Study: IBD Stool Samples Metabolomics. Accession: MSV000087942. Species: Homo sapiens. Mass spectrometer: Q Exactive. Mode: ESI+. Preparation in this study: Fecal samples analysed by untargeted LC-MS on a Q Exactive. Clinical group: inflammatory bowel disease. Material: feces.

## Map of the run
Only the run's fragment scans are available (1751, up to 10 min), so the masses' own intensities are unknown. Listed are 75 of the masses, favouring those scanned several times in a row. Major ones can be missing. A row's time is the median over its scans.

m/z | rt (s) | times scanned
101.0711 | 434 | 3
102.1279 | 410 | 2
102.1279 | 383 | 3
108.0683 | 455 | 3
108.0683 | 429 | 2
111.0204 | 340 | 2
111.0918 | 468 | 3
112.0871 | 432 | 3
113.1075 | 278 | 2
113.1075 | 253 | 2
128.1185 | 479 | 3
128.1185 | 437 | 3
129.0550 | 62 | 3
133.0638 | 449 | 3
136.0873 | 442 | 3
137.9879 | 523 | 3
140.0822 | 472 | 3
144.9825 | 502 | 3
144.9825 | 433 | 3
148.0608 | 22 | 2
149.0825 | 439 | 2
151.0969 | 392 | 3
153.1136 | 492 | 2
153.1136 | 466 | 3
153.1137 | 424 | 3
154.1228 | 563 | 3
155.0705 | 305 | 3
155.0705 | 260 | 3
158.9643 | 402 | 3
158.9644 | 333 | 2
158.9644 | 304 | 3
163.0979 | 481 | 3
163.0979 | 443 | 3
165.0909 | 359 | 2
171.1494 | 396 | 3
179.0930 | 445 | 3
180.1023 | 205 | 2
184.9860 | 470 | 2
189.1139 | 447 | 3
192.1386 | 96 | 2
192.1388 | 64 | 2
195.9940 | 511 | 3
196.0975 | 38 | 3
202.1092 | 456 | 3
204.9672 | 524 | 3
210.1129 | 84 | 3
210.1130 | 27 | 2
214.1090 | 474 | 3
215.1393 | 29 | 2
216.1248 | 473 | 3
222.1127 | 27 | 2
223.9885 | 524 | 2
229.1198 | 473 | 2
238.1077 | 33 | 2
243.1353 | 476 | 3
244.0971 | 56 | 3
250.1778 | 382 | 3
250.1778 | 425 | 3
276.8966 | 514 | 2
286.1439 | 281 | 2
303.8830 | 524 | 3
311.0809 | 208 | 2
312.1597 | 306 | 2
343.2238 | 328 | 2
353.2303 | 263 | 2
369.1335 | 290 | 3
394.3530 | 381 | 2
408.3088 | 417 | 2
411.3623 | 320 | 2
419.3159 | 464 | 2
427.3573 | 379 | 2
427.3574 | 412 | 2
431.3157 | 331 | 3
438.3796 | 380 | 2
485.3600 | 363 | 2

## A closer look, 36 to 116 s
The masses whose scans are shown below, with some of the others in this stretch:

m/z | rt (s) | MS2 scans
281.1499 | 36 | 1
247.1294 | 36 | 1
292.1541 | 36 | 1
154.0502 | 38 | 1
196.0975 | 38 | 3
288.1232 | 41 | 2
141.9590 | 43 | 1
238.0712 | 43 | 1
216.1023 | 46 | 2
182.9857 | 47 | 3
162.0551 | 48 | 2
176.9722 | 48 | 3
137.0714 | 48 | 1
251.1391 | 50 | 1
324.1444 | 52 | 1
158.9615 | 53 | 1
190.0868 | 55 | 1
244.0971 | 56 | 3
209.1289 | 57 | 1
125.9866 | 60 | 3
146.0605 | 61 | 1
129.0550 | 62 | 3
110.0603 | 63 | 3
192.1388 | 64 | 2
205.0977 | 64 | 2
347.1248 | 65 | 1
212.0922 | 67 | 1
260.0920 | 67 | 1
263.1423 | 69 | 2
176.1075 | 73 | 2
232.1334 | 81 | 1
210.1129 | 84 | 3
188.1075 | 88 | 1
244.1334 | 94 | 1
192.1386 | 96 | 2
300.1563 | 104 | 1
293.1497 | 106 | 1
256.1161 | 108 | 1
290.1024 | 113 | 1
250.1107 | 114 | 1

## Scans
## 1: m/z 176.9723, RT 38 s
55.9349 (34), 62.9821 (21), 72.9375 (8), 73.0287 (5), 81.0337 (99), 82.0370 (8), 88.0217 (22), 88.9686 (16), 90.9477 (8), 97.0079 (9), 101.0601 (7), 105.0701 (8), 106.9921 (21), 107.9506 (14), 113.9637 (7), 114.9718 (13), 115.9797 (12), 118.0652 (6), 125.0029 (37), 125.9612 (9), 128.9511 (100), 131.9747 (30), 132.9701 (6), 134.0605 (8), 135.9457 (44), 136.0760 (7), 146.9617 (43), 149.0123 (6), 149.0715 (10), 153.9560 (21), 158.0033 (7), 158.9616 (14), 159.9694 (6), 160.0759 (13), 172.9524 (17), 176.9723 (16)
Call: Reads as inorganic or metal-containing ion.

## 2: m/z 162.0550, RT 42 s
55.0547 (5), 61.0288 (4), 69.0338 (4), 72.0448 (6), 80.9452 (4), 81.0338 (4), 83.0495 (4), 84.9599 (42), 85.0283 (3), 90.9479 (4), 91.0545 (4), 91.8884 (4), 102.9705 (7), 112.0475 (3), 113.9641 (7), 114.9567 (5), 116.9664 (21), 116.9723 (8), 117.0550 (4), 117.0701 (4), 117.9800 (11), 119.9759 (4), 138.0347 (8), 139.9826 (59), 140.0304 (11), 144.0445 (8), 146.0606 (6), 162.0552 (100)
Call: Tentative composition C9H8NO2+. Some main peaks are unassigned, so the spectrum may be mixed.

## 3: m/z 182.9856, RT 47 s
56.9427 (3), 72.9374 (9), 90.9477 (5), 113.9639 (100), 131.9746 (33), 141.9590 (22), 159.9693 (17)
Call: Reads as inorganic or metal-containing ion.

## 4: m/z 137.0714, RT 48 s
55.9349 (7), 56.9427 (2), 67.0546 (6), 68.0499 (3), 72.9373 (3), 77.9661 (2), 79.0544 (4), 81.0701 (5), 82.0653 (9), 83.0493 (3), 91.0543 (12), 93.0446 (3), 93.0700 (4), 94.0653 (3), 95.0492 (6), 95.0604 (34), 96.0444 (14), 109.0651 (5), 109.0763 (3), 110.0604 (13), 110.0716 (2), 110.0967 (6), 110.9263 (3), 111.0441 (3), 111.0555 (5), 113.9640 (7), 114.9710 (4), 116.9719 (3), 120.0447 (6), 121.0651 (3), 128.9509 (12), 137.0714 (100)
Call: Tentative composition C7H9N2O+. This scan alone may not settle the call.
Peak formulas, by exact mass: 67.0546: C5H7+ loss of C2H2N2O | 68.0499: C4H6N+ loss of C3H3NO | 79.0544: C6H7+ loss of CH2N2O | 81.0701: C6H9+ loss of CN2O | 82.0653: C5H8N+ loss of C2HNO | 83.0493: C5H7O+ loss of C2H2N2 | 93.0446: C5H5N2+ loss of C2H4O | 94.0653: C6H8N+ loss of HNCO | 95.0492: C6H7O+ loss of CH2N2 | 95.0604: C5H7N2+ loss of C2H2O | 96.0444: C5H6NO+ loss of C2H3N | 109.0763: C6H9N2+ loss of CO | 110.0604: C6H8NO+ loss of HCN | 111.0555: C5H7N2O+ loss of C2H2 | 120.0447: C7H6NO+ loss of NH3 | 137.0714: C7H9N2O+ precursor

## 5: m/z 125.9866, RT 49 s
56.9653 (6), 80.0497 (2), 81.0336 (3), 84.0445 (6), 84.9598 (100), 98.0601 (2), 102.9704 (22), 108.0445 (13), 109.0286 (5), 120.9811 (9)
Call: Likely calcium adduct ion: CaC3H4NO2+.

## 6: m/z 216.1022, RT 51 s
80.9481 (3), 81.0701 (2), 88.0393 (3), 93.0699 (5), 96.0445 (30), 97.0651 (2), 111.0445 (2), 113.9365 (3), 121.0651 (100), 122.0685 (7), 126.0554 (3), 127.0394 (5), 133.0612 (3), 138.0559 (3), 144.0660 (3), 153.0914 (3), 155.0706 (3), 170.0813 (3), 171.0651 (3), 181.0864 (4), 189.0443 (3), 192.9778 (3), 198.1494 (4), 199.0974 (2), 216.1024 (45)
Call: Ion C13H14NO2+, likely [M+H]+ of C13H13NO2; structure open.
Peak formulas, by exact mass: 93.0699: C7H9+ | 96.0445: C5H6NO+ | 121.0651: C8H9O+ loss of C5H5NO | 216.1024: C13H14NO2+ precursor

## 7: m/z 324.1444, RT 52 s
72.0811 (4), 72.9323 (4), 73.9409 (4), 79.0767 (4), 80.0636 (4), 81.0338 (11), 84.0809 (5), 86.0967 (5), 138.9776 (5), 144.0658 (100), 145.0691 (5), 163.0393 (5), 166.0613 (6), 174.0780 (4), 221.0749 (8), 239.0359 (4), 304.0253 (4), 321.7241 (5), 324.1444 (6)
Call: Tentative composition C16H22NO6+.
Peak formulas, by exact mass: 81.0338: C5H5O+ | 84.0809: C5H10N+ | 86.0967: C5H12N+ | 144.0658: C6H10NO3+ | 163.0393: C9H7O3+ | 324.1444: C16H22NO6+ precursor

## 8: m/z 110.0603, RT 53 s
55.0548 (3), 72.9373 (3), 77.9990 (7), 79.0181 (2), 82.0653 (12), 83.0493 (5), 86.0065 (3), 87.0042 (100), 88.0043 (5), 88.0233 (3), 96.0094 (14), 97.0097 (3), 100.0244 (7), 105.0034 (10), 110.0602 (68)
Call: Tentative composition C6H8NO+. This scan alone may not settle the call. Some main peaks are unassigned, so the spectrum may be mixed.

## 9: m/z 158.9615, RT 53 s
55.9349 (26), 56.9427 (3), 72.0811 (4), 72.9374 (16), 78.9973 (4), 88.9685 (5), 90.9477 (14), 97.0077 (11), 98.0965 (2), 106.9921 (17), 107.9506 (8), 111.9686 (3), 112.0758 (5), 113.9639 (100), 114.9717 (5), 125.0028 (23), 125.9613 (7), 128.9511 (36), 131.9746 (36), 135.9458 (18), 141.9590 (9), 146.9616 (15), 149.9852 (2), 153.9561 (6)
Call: Reads as salt cluster ion.

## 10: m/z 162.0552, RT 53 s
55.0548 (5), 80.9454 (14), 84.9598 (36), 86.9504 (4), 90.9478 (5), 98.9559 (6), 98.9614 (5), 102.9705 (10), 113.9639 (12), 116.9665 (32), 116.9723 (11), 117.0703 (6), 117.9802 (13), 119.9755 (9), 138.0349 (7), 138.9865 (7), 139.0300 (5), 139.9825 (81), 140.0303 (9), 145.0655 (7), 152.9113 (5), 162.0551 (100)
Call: Tentative composition C9H8NO2+. Some main peaks are unassigned, so the spectrum may be mixed.

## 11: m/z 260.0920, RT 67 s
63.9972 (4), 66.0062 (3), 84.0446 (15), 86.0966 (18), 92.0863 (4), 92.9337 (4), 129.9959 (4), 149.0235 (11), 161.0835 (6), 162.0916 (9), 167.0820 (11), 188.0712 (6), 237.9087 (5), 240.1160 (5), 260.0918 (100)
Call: Tentative composition C14H14NO4+.

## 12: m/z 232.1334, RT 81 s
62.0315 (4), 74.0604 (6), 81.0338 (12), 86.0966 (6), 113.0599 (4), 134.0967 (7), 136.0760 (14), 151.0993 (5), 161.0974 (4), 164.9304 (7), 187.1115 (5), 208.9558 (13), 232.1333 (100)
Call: Ion C14H18NO2+, likely [M+H]+ of C14H17NO2; structure open.
Peak formulas, by exact mass: 74.0604: C3H8NO+ | 81.0338: C5H5O+ | 86.0966: C5H12N+ | 113.0599: C6H9O2+ | 134.0967: C9H12N+ loss of C5H6O2 | 136.0760: C8H10NO+ loss of C6H8O | 151.0993: C9H13NO+• | 161.0974: C11H13O+ loss of C3H5NO | 187.1115: C13H15O+ loss of CH3NO | 232.1333: C14H18NO2+ precursor

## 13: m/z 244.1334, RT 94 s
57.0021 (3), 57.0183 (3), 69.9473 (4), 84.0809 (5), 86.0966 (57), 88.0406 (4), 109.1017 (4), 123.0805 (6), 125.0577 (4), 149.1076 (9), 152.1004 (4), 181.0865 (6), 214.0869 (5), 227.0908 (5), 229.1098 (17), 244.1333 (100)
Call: The ion is C15H18NO2+.
Chance of each structure for C15H17NO2 [M+H]+: 10% 4-methoxy-N-(4-methoxyphenyl)-N-methylaniline, COc1ccc(N(C)c2ccc(OC)cc2)cc1 | 8% 5,8-dimethoxy-1,2,3,4-tetrahydroacridine, COc1ccc(OC)c2nc3c(cc12)CCCC3 | 82% none of these
Peak formulas, by exact mass: 84.0809: C5H10N+ | 86.0966: C5H12N+ | 109.1017: C8H13+ | 123.0805: C8H11O+ | 214.0869: C13H12NO2+ loss of C2H6 | 229.1098: C14H15NO2+• | 244.1333: C15H18NO2+ precursor

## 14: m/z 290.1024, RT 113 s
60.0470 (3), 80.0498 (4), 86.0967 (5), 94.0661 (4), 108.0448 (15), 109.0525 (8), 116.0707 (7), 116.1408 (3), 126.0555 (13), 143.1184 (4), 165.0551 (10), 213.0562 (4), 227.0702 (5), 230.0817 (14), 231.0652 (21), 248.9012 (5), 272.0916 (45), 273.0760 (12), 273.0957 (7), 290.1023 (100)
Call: The ion is C15H16NO5+.
Peak formulas, by exact mass: 80.0498: C5H6N+ | 94.0661: C6H8N+ | 108.0448: C6H6NO+ | 109.0525: C6H7NO+• | 116.0707: C5H10NO2+ | 126.0555: C6H8NO2+ | 165.0551: C9H9O3+ | 227.0702: C14H11O3+ loss of CH5NO2 | 230.0817: C13H12NO3+ loss of C2H4O2 | 231.0652: C13H11O4+ loss of C2H5NO | 272.0916: C15H14NO4+ loss of H2O | 273.0760: C15H13O5+ loss of NH3 | 290.1023: C15H16NO5+ precursor

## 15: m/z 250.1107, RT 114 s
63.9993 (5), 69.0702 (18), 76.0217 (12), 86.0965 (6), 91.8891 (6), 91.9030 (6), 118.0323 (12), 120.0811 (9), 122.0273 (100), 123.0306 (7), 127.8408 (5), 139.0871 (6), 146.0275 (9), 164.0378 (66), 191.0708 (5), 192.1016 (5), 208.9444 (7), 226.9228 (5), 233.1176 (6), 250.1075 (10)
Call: Ion C10H20NO4S+, likely [M+H]+ of C10H19NO4S; structure open. Class: Carboxylic acids and derivatives.
Chance of each structure for C10H19NO4S [M+H]+: 17% N-acetylfelinine*, CC(=O)NC(CSC(C)(C)CCO)C(=O)O | 4% CC(=O)NC(CSCCC(C)(C)O)C(=O)O | 79% none of these
Peak formulas, by exact mass: 69.0702: C5H9+ | 76.0217: C2H6NS+ | 86.0965: C5H12N+ | 118.0323: C4H8NOS+ | 120.0811: C8H10N+ | 122.0273: C3H8NO2S+ | 146.0275: C5H8NO2S+ | 164.0378: C5H10NO3S+ loss of C5H10O

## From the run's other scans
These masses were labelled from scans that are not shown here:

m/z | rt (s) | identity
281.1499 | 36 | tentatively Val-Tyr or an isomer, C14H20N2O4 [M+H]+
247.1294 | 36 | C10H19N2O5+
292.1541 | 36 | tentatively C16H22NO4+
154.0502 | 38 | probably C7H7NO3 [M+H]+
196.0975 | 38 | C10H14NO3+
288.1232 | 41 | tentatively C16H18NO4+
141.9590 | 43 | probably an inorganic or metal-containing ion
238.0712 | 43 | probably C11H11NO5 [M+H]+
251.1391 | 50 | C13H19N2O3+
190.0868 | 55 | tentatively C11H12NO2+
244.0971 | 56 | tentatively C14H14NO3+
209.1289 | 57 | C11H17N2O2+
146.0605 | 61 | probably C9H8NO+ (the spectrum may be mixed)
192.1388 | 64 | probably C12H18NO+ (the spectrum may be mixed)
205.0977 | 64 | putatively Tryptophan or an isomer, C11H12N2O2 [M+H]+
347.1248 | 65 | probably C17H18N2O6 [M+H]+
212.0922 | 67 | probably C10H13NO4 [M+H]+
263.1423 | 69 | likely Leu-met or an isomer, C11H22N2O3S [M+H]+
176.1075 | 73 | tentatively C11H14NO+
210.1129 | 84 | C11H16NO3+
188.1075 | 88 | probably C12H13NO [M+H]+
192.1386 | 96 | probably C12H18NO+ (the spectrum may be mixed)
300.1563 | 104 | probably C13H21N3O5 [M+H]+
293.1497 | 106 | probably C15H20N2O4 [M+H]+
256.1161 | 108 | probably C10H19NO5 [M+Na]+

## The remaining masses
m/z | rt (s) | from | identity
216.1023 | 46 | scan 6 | probably C13H13NO2 [M+H]+
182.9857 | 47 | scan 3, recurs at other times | probably an inorganic or metal-containing ion (perhaps background, or a peak's tail)
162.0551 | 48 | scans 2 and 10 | tentatively C9H8NO2+ (the spectrum may be mixed)
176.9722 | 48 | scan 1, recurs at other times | probably an inorganic or metal-containing ion (perhaps background, or a peak's tail)
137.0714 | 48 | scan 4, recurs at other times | tentatively C7H9N2O+ (perhaps background, or a peak's tail)
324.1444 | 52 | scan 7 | tentatively C16H22NO6+
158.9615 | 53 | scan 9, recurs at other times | probably a salt cluster ion (perhaps background, or a peak's tail)
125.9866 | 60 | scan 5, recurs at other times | probably a calcium adduct ion (perhaps background, or a peak's tail)
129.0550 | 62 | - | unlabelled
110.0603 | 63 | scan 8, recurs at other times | tentatively C6H8NO+ (the spectrum may be mixed) (perhaps background, or a peak's tail)
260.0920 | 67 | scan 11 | tentatively C14H14NO4+
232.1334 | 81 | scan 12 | probably C14H17NO2 [M+H]+
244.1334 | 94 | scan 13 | C15H18NO2+
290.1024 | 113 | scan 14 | C15H16NO5+
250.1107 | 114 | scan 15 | probably C10H19NO4S [M+H]+